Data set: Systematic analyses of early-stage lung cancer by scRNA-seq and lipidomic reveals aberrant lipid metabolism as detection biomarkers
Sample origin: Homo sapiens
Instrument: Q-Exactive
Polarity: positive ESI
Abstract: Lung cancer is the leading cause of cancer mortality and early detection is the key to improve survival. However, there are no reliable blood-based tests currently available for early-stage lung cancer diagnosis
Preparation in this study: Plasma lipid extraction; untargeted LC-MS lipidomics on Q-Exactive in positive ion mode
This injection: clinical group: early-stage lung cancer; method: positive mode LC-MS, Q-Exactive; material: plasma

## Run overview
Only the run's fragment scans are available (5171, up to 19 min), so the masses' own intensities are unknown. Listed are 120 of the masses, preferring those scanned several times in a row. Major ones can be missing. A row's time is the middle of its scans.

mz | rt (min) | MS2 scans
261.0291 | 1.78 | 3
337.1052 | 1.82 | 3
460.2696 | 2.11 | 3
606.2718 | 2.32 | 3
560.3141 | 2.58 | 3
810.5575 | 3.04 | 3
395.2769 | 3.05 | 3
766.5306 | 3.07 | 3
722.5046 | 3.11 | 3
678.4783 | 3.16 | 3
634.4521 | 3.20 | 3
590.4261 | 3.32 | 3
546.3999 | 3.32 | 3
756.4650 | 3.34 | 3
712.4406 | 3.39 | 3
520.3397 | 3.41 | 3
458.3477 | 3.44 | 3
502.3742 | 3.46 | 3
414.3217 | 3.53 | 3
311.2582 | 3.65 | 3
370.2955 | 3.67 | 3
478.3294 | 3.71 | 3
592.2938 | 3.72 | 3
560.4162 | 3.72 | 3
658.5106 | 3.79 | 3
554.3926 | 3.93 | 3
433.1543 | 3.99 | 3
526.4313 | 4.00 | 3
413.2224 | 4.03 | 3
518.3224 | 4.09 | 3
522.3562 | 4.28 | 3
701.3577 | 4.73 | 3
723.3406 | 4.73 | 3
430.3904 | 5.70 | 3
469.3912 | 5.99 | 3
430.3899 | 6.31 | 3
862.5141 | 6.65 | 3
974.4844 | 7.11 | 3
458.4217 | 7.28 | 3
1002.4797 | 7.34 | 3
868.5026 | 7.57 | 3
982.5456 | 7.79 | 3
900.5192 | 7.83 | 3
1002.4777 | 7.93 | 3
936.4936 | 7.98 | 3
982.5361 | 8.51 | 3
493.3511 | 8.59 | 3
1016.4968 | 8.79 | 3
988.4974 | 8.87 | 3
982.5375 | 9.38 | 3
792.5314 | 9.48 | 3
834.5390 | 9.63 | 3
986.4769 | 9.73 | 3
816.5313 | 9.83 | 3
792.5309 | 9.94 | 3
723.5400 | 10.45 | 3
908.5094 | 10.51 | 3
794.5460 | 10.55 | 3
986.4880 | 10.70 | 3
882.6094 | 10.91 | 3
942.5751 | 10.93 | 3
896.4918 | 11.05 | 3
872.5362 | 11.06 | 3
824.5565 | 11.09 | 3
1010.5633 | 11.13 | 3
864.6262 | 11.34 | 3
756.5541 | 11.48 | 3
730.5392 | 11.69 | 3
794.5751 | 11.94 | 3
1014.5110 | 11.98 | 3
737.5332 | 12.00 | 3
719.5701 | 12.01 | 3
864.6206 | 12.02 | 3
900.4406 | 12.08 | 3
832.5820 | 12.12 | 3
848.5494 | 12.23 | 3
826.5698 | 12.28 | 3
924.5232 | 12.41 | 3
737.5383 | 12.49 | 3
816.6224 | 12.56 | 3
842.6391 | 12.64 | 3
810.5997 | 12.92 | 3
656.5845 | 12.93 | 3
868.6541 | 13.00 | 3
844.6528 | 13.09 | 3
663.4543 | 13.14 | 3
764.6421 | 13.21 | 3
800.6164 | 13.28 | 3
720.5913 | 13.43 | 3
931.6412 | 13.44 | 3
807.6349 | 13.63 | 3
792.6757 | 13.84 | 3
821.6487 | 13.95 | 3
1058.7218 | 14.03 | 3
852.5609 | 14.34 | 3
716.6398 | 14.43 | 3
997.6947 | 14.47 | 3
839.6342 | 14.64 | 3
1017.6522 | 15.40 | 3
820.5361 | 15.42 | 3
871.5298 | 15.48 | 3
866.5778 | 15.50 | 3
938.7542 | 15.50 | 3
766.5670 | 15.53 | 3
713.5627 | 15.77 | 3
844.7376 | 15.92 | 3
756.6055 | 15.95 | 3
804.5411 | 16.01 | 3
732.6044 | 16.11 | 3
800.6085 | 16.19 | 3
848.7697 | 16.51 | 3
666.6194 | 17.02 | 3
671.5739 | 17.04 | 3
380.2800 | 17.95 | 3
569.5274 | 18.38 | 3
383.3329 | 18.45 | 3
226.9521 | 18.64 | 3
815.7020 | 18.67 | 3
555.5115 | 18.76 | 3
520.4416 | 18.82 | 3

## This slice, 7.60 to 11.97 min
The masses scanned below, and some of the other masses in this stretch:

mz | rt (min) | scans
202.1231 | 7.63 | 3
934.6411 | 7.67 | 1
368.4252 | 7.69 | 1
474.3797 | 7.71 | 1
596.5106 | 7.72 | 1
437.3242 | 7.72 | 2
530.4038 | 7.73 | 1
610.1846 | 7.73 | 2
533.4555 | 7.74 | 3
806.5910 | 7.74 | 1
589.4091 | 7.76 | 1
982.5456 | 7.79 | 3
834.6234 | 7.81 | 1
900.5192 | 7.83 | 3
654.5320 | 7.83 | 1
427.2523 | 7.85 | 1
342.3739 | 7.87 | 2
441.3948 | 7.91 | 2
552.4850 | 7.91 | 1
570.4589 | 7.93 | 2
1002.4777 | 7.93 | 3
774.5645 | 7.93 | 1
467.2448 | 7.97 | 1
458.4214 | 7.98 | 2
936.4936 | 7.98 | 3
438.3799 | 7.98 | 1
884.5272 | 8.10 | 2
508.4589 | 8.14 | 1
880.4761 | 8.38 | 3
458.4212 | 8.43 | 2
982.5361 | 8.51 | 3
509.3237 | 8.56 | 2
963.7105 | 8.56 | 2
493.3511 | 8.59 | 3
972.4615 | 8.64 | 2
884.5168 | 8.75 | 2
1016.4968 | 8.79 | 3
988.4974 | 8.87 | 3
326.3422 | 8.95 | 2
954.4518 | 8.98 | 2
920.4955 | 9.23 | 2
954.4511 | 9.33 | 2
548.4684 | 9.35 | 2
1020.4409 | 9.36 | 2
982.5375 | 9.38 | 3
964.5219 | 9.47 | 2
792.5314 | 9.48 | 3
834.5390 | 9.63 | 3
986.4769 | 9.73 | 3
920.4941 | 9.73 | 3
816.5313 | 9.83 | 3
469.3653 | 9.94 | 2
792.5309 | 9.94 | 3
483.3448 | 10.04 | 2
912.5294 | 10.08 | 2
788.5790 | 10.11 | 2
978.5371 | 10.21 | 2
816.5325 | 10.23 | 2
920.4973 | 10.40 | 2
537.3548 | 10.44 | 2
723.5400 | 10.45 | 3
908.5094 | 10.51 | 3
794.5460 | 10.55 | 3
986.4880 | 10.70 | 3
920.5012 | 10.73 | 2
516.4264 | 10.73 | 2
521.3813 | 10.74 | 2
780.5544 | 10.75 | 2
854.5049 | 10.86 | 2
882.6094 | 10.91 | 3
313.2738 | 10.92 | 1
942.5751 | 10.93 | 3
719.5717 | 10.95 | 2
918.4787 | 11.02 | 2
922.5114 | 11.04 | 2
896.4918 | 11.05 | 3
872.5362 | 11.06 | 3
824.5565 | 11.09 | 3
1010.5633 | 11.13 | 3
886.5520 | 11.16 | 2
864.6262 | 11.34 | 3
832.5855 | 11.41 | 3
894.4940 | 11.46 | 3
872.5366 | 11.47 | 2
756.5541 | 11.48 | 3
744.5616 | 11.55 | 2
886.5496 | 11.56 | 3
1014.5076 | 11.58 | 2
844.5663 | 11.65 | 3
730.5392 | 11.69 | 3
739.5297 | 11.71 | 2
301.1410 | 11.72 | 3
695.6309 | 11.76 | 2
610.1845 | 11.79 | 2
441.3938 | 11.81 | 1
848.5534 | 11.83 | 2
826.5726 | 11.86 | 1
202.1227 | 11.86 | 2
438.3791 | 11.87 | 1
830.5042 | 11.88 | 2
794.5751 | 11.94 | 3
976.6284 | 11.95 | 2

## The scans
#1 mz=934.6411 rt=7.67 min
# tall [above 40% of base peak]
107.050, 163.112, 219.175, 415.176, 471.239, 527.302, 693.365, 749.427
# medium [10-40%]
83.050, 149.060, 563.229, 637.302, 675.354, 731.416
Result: [M+NH4]+ of C56H84O10, probably CC(C)(C)c1cc(CCC(=O)OCC(CO)(COC(=O)CCc2cc(C(C)(C)C)c(O)c(C(C)(C)C)c2)COC(=O)CCc2cc(C(C)(C)C)c(O)c(C(C)(C)C)c2)cc(C(C)(C)C)c1O.
Candidates for C56H84O10 [M+NH4]+, with the chance of each:
CC(C)(C)c1cc(CCC(=O)OCC(CO)(COC(=O)CCc2cc(C(C)(C)C)c(O)c(C(C)(C)C)c2)COC(=O)CCc2cc(C(C)(C)C)c(O)c(C(C)(C)C)c2)cc(C(C)(C)C)c1O 0.75
something else 0.25
Assigned peaks:
749.427 C44H61O10+
693.365 C40H53O10+
637.302 C36H45O10+
527.302 C31H43O7+
471.239 C27H35O7+
415.176 C23H27O7+
219.175 C15H23O+ (piece *Cc1cc(C(C)(C)C)c(O)c(C(C)(C)C)c1)
163.112 C11H15O+
149.060 C9H9O2+
107.050 C7H7O+ hydroxybenzyl
83.050 C5H7O+

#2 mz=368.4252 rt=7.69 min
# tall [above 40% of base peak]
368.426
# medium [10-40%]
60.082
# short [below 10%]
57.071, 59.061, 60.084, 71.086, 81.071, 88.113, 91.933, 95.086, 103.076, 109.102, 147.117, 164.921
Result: Ion C25H54N+, likely [M]+ of C25H54N; structure open.

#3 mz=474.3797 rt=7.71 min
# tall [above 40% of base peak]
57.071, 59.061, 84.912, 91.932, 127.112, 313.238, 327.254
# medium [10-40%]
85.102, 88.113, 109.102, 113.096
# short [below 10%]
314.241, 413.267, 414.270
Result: The ion is C26H52NO6+.
Assigned peaks:
327.254 C19H35O4+
313.238 C18H33O4+
127.112 C8H15O+
113.096 C7H13O+
109.102 C8H13+
85.102 C6H13+
57.071 C4H9+

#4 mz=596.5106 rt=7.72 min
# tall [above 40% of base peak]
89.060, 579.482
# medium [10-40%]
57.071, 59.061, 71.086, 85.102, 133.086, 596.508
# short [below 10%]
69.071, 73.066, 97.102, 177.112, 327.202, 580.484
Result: [M+NH4]+ of C32H66O8; a weak lead is CCCCCCCCCCCCCCCCCCOCCOCCOCCOCCOCCOCCOCCO or something close to it.
Assigned peaks:
596.508 C32H70NO8+ (precursor)
579.482 C32H67O8+ (NH3 lost)
327.202 C14H31O8+
97.102 C7H13+
85.102 C6H13+
73.066 C4H9O+
71.086 C5H11+
69.071 C5H9+
57.071 C4H9+

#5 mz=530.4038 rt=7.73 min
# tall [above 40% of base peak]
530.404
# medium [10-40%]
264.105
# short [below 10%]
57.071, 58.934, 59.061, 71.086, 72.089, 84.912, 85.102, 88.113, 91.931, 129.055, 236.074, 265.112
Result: Fragments with one fitting formula: 88.113 C5H14N+, 85.102 C6H13+, 71.086 C5H11+, 59.061 C2H7N2+, 57.071 C4H9+.

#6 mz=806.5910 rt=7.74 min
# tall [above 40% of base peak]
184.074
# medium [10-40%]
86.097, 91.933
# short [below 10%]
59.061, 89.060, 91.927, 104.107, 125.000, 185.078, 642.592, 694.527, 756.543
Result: A weak lead: PC 35:1;O2, C43H84NO10P, [M+H]+.
Assigned peaks:
125.000 C2H6O4P+
86.097 C5H12N+

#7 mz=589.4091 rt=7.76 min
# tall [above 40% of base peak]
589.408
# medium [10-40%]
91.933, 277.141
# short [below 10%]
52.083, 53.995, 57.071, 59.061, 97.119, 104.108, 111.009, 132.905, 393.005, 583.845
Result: Ion formula probably C33H58NaO7+. Another ion of the same compound would help confirm this.

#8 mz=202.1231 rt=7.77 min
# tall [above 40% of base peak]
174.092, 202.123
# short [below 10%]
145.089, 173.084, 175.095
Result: Tentatively 6-ethoxy-2,4-dimethylquinoline, CCOc1ccc2nc(C)cc(C)c2c1 (C13H15NO, [M+H]+).
Candidates for C13H15NO [M+H]+, with the chance of each:
6-ethoxy-2,4-dimethylquinoline, CCOc1ccc2nc(C)cc(C)c2c1 0.67
something else 0.33
Assigned peaks:
202.123 C13H16NO+ (precursor)
174.092 C11H12NO+ (C2H4 lost)

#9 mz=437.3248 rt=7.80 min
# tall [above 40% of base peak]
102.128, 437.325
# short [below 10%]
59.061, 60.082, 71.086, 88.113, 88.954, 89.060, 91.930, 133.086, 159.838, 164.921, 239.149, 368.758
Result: Fragments with one fitting formula: 102.128 C6H16N+, 89.060 C4H9O2+.

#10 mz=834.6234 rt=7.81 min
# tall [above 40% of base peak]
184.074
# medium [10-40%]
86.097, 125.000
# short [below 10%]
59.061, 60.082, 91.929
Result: A weak lead: PC 37:1;O2, C45H88NO10P, [M+H]+.
Assigned peaks:
125.000 C2H6O4P+
86.097 C5H12N+

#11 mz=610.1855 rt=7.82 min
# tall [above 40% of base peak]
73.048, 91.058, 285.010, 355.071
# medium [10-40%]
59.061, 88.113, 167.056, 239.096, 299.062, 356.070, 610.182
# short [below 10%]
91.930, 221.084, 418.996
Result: Reads as siloxane background ion.

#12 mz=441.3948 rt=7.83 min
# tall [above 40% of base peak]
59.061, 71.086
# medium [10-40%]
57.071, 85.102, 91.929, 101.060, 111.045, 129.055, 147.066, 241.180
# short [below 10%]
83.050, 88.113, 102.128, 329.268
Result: Ion C27H53O4+, likely [M+H]+ of C27H52O4; structure open.
Candidates for C27H52O4 [M+H]+, with the chance of each:
CCCCCCCCCCCCCOC(=O)CCCCC(=O)OCCCCCCCC (in silico) 0.14
something else 0.86
Assigned peaks:
241.180 C14H25O3+
147.066 C6H11O4+
129.055 C6H9O3+
111.045 C6H7O2+
101.060 C5H9O2+
85.102 C6H13+
83.050 C5H7O+
71.086 C5H11+
57.071 C4H9+

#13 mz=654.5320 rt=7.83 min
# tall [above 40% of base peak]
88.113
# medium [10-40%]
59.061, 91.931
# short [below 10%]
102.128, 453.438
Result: Fragments with one fitting formula: 88.113 C5H14N+, 59.061 C2H7N2+.

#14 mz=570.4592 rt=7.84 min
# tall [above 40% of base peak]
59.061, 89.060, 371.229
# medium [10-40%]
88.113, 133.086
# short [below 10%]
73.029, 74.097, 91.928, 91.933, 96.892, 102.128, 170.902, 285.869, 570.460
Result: Fragments with one fitting formula: 102.128 C6H16N+, 89.060 C4H9O2+, 88.113 C5H14N+, 74.097 C4H12N+, 73.029 C3H5O2+, 59.061 C2H7N2+. Often a marker: 89.060 (polyethylene glycol unit); isomers are possible.

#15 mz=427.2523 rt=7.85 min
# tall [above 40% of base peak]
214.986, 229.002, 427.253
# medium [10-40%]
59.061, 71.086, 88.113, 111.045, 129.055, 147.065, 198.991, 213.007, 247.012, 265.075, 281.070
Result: Fragments with one fitting formula: 88.113 C5H14N+, 71.086 C5H11+, 59.061 C2H7N2+.

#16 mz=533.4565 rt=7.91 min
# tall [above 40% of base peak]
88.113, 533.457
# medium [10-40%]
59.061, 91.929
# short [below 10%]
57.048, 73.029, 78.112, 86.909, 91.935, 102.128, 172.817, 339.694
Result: The ion is C32H62NaO4+. Another ion of the same compound would help confirm this. Some main peaks are unassigned, so the spectrum may be mixed.

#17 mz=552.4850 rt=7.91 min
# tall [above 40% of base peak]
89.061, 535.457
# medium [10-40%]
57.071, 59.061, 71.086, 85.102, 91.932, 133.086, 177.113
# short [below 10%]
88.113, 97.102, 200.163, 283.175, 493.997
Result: [M+NH4]+ of C30H62O7; a weak lead is CCCCCCCCCCCCCCCCCCOCCOCCOCCOCCOCCOCCO or something close to it. Class: Organooxygen compounds.
Assigned peaks:
535.457 C30H63O7+ (NH3 lost)
283.175 C12H27O7+
97.102 C7H13+
85.102 C6H13+
71.086 C5H11+
57.071 C4H9+

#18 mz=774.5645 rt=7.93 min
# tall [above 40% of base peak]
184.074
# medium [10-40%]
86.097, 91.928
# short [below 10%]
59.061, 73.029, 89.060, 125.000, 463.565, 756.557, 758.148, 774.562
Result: Probably PC 34:2;O, C42H80NO9P, as [M+H]+.
Assigned peaks:
774.562 C42H81NO9P+ (precursor)
756.557 C42H79NO8P+ (H2O lost)
125.000 C2H6O4P+
86.097 C5H12N+

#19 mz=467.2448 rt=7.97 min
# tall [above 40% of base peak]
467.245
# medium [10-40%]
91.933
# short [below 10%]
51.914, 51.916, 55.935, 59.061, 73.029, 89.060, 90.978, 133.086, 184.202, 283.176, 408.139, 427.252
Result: Fragments with one fitting formula: 89.060 C4H9O2+, 73.029 C3H5O2+, 59.061 C2H7N2+. Often a marker: 89.060 (polyethylene glycol unit); isomers are possible.

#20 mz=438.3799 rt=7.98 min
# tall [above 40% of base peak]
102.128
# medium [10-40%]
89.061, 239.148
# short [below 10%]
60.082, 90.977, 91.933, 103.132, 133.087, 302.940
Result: Ion formula probably C23H52NO6+.
Assigned peaks:
239.148 C10H23O6+

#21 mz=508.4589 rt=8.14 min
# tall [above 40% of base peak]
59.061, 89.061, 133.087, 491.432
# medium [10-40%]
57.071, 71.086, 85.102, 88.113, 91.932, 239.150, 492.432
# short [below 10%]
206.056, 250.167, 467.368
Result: The ion is C28H62NO6+.
Assigned peaks:
491.432 C28H59O6+ (NH3 lost)
250.167 C11H24NO5+
239.150 C10H23O6+
85.102 C6H13+
71.086 C5H11+
57.071 C4H9+

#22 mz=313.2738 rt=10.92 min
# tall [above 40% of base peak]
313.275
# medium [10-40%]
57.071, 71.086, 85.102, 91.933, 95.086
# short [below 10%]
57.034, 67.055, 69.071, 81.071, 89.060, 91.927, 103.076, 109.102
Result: [M+H-H2O]+ of MG 16:0, C19H38O4.
Assigned peaks:
313.275 C19H37O3+ (precursor)
109.102 C8H13+
103.076 C5H11O2+
95.086 C7H11+
85.102 C6H13+
81.071 C6H9+
71.086 C5H11+
69.071 C5H9+
67.055 C5H7+
57.071 C4H9+
57.034 C3H5O+

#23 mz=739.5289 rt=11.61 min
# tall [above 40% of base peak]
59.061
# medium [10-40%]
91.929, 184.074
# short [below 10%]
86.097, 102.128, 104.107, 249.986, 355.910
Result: The ion is C42H76O8P+. Another ion of the same compound would help confirm this. Some main peaks are unassigned, so the spectrum may be mixed.

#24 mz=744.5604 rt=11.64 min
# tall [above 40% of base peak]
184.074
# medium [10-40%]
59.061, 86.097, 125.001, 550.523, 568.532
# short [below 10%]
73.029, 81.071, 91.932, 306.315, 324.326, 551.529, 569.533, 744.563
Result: Ion formula probably C41H79NO8P+. This scan alone may not settle the call.
Assigned peaks:
744.563 C41H79NO8P+ (precursor)
568.532 C35H70NO4+
550.523 C35H68NO3+
324.326 C21H42NO+
306.315 C21H40N+
125.001 C2H6O4P+
86.097 C5H12N+
81.071 C6H9+
73.029 C3H5O2+

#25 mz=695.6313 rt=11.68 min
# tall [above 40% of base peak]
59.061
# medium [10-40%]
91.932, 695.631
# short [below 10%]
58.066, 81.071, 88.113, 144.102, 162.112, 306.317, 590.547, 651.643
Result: Ion formula probably C42H83N2O5+. This scan alone may not settle the call.
Assigned peaks:
695.631 C42H83N2O5+ (precursor)
162.112 C7H16NO3+
59.061 C2H7N2+

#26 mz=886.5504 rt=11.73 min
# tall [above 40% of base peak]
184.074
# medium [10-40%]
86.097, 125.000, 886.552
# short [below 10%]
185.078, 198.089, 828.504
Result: Ion formula probably C48H82NNaO10P+. Another ion of the same compound would help confirm this.
Assigned peaks:
886.552 C48H82NNaO10P+ (precursor)
86.097 C5H12N+

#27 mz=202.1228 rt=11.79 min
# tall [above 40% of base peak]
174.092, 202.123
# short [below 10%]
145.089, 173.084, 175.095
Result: Tentatively 6-ethoxy-2,4-dimethylquinoline, CCOc1ccc2nc(C)cc(C)c2c1 (C13H15NO, [M+H]+).
Candidates for C13H15NO [M+H]+, with the chance of each:
6-ethoxy-2,4-dimethylquinoline, CCOc1ccc2nc(C)cc(C)c2c1 0.67
something else 0.33
Assigned peaks:
202.123 C13H16NO+ (precursor)
174.092 C11H12NO+ (C2H4 lost)

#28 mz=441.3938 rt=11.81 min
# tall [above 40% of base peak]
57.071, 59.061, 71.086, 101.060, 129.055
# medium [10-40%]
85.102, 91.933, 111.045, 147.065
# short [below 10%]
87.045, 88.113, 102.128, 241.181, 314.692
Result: Ion C27H53O4+, likely [M+H]+ of C27H52O4; structure open. Class: Fatty Acyls.
Candidates for C27H52O4 [M+H]+, with the chance of each:
CCCCCCCCCCCCCOC(=O)CCCCC(=O)OCCCCCCCC (in silico) 0.14
something else 0.86
Assigned peaks:
241.181 C14H25O3+
147.065 C6H11O4+
129.055 C6H9O3+
111.045 C6H7O2+
101.060 C5H9O2+
87.045 C4H7O2+
85.102 C6H13+
71.086 C5H11+
57.071 C4H9+

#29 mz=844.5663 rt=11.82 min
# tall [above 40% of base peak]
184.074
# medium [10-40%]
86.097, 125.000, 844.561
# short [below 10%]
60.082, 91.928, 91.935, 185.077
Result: Fragments with one fitting formula: 86.097 C5H12N+, 60.082 C3H10N+.

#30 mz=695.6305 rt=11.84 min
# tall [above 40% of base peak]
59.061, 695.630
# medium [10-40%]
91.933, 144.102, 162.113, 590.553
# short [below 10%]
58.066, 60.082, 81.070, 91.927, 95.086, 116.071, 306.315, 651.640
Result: Ion formula probably C42H83N2O5+. This scan alone may not settle the call.
Assigned peaks:
695.630 C42H83N2O5+ (precursor)
651.640 C41H83N2O3+ (CO2 lost)
590.553 C38H72NO3+
306.315 C21H40N+
162.113 C7H16NO3+
144.102 C7H14NO2+
116.071 C5H10NO2+
95.086 C7H11+
81.070 C6H9+
60.082 C3H10N+
59.061 C2H7N2+
58.066 C3H8N+

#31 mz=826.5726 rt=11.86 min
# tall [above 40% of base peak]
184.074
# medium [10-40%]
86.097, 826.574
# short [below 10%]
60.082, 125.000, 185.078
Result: Ion formula probably C49H81NO7P+. Another ion of the same compound would help confirm this.
Assigned peaks:
826.574 C49H81NO7P+ (precursor)
125.000 C2H6O4P+
86.097 C5H12N+

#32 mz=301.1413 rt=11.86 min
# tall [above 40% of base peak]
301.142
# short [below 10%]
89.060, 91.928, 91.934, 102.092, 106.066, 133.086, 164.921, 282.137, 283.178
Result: Fragments with one fitting formula: 106.066 C7H8N+, 89.060 C4H9O2+. Often a marker: 89.060 (polyethylene glycol unit); isomers are possible.

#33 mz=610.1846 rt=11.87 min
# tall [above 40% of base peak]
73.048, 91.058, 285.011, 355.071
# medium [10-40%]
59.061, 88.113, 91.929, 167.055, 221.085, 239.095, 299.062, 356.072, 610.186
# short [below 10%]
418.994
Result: Reads as siloxane background ion.

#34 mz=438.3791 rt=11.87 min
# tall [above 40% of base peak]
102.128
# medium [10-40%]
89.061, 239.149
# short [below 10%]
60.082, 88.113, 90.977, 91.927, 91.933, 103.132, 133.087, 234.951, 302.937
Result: Ion formula probably C23H52NO6+. Class: Organooxygen compounds.
Assigned peaks:
239.149 C10H23O6+

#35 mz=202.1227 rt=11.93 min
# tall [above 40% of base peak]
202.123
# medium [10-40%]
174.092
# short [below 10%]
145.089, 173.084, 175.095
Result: Tentatively 6-ethoxy-2,4-dimethylquinoline, CCOc1ccc2nc(C)cc(C)c2c1 (C13H15NO, [M+H]+).
Candidates for C13H15NO [M+H]+, with the chance of each:
6-ethoxy-2,4-dimethylquinoline, CCOc1ccc2nc(C)cc(C)c2c1 0.66
something else 0.34
Assigned peaks:
202.123 C13H16NO+ (precursor)
174.092 C11H12NO+ (C2H4 lost)

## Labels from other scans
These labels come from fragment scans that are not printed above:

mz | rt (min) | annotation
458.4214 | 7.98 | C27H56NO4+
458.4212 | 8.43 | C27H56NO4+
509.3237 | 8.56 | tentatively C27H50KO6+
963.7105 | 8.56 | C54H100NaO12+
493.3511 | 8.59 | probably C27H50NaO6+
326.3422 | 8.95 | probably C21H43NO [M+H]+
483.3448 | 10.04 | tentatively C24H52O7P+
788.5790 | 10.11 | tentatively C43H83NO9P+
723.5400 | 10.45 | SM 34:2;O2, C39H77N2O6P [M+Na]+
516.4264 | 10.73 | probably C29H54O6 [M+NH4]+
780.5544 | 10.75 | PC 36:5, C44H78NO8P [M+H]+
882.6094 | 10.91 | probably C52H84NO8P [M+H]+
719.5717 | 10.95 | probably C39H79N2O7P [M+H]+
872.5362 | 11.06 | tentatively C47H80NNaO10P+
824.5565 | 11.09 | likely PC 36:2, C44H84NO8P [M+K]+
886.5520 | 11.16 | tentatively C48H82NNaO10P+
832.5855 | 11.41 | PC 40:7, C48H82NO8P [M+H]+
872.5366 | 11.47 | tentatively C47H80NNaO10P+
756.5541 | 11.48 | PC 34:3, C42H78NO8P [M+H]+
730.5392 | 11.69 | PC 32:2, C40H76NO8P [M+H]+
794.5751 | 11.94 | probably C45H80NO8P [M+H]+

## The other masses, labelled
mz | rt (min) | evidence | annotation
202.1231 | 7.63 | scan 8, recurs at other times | tentatively 6-ethoxy-2,4-dimethylquinoline, C13H15NO [M+H]+ (perhaps background, or a peak's tail)
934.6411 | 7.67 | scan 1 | likely CC(C)(C)c1cc(CCC(=O)OCC(CO)(COC(=O)CCc2cc(C(C)(C)C)c(O)c(C(C)(C)C)c2)COC(=O)CCc2cc(C(C)(C)C)c(O)c(C(C)(C)C)c2)cc(C(C)(C)C)c1O, C56H84O10 [M+NH4]+, usually a lab contaminant
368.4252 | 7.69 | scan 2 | probably C25H54N [M]+
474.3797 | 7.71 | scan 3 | C26H52NO6+
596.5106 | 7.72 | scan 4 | tentatively CCCCCCCCCCCCCCCCCCOCCOCCOCCOCCOCCOCCOCCO or an isomer, C32H66O8 [M+NH4]+, usually a lab contaminant
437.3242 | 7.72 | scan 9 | unlabelled
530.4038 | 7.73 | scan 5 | unlabelled
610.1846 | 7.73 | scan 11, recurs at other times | probably a siloxane background ion (perhaps background, or a peak's tail)
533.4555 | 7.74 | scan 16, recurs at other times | probably C32H62NaO4+ (the spectrum may be mixed) (perhaps background, or a peak's tail)
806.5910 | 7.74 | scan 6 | tentatively PC 35:1;O2, C43H84NO10P [M+H]+
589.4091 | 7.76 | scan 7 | tentatively C33H58NaO7+
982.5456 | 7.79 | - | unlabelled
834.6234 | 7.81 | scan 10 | tentatively PC 37:1;O2, C45H88NO10P [M+H]+
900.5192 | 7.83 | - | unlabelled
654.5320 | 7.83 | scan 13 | unlabelled
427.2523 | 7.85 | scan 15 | unlabelled
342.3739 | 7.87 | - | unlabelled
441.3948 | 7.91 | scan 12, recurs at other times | probably C27H52O4 [M+H]+ (perhaps background, or a peak's tail)
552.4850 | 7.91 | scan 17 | tentatively CCCCCCCCCCCCCCCCCCOCCOCCOCCOCCOCCOCCO or an isomer, C30H62O7 [M+NH4]+, usually a lab contaminant
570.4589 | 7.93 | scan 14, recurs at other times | unlabelled (perhaps background, or a peak's tail)
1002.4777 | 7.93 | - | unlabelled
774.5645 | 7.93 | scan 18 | likely PC 34:2;O, C42H80NO9P [M+H]+
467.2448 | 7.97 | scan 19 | unlabelled
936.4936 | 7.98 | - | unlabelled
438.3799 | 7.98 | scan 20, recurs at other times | tentatively C23H52NO6+ (perhaps background, or a peak's tail)
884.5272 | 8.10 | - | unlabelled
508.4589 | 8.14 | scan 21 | C28H62NO6+
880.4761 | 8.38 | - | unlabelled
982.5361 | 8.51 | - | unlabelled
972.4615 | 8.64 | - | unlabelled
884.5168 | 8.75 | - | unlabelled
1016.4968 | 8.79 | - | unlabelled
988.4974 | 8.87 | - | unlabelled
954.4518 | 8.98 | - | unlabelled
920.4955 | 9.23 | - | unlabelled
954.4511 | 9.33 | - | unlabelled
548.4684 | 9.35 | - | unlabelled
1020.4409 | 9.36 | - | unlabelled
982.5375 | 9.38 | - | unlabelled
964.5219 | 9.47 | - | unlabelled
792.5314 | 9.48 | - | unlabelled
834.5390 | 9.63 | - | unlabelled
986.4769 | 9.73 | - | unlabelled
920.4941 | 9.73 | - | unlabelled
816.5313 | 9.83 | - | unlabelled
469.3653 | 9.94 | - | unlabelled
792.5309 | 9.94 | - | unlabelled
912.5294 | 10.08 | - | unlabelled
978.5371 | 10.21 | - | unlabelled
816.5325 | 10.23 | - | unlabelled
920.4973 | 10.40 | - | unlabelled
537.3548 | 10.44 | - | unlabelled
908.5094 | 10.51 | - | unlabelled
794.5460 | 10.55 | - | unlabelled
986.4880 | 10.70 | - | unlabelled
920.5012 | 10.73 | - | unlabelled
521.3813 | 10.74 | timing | probably [M+Na]+ of the molecule that gives 516.4264 (C29H54O6)
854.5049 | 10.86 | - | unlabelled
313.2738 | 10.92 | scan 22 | MG 16:0, C19H38O4 [M+H-H2O]+
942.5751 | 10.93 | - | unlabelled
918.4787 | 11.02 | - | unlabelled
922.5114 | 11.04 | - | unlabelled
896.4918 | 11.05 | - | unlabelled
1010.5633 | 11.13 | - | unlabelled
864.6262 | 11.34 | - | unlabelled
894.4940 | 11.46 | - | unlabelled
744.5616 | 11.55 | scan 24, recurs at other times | tentatively C41H79NO8P+ (perhaps background, or a peak's tail)
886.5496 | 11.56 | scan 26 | tentatively C48H82NNaO10P+
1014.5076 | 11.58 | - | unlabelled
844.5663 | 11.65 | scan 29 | unlabelled
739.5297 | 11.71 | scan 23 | probably C42H76O8P+ (the spectrum may be mixed)
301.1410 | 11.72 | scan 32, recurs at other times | unlabelled (perhaps background, or a peak's tail)
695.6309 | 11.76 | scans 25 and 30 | tentatively C42H83N2O5+
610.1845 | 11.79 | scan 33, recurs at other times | probably a siloxane background ion (perhaps background, or a peak's tail)
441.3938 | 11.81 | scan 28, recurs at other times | probably C27H52O4 [M+H]+ (perhaps background, or a peak's tail)
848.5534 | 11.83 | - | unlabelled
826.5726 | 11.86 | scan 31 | tentatively C49H81NO7P+
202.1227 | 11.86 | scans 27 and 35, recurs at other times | tentatively 6-ethoxy-2,4-dimethylquinoline, C13H15NO [M+H]+ (perhaps background, or a peak's tail)
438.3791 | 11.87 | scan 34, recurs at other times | tentatively C23H52NO6+ (perhaps background, or a peak's tail)
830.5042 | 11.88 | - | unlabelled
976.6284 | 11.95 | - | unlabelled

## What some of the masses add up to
- At 10.73 min, 2 masses probably come from one molecule, C29H54O6: 516.4264 [M+NH4]+ and 521.3813 [M+Na]+.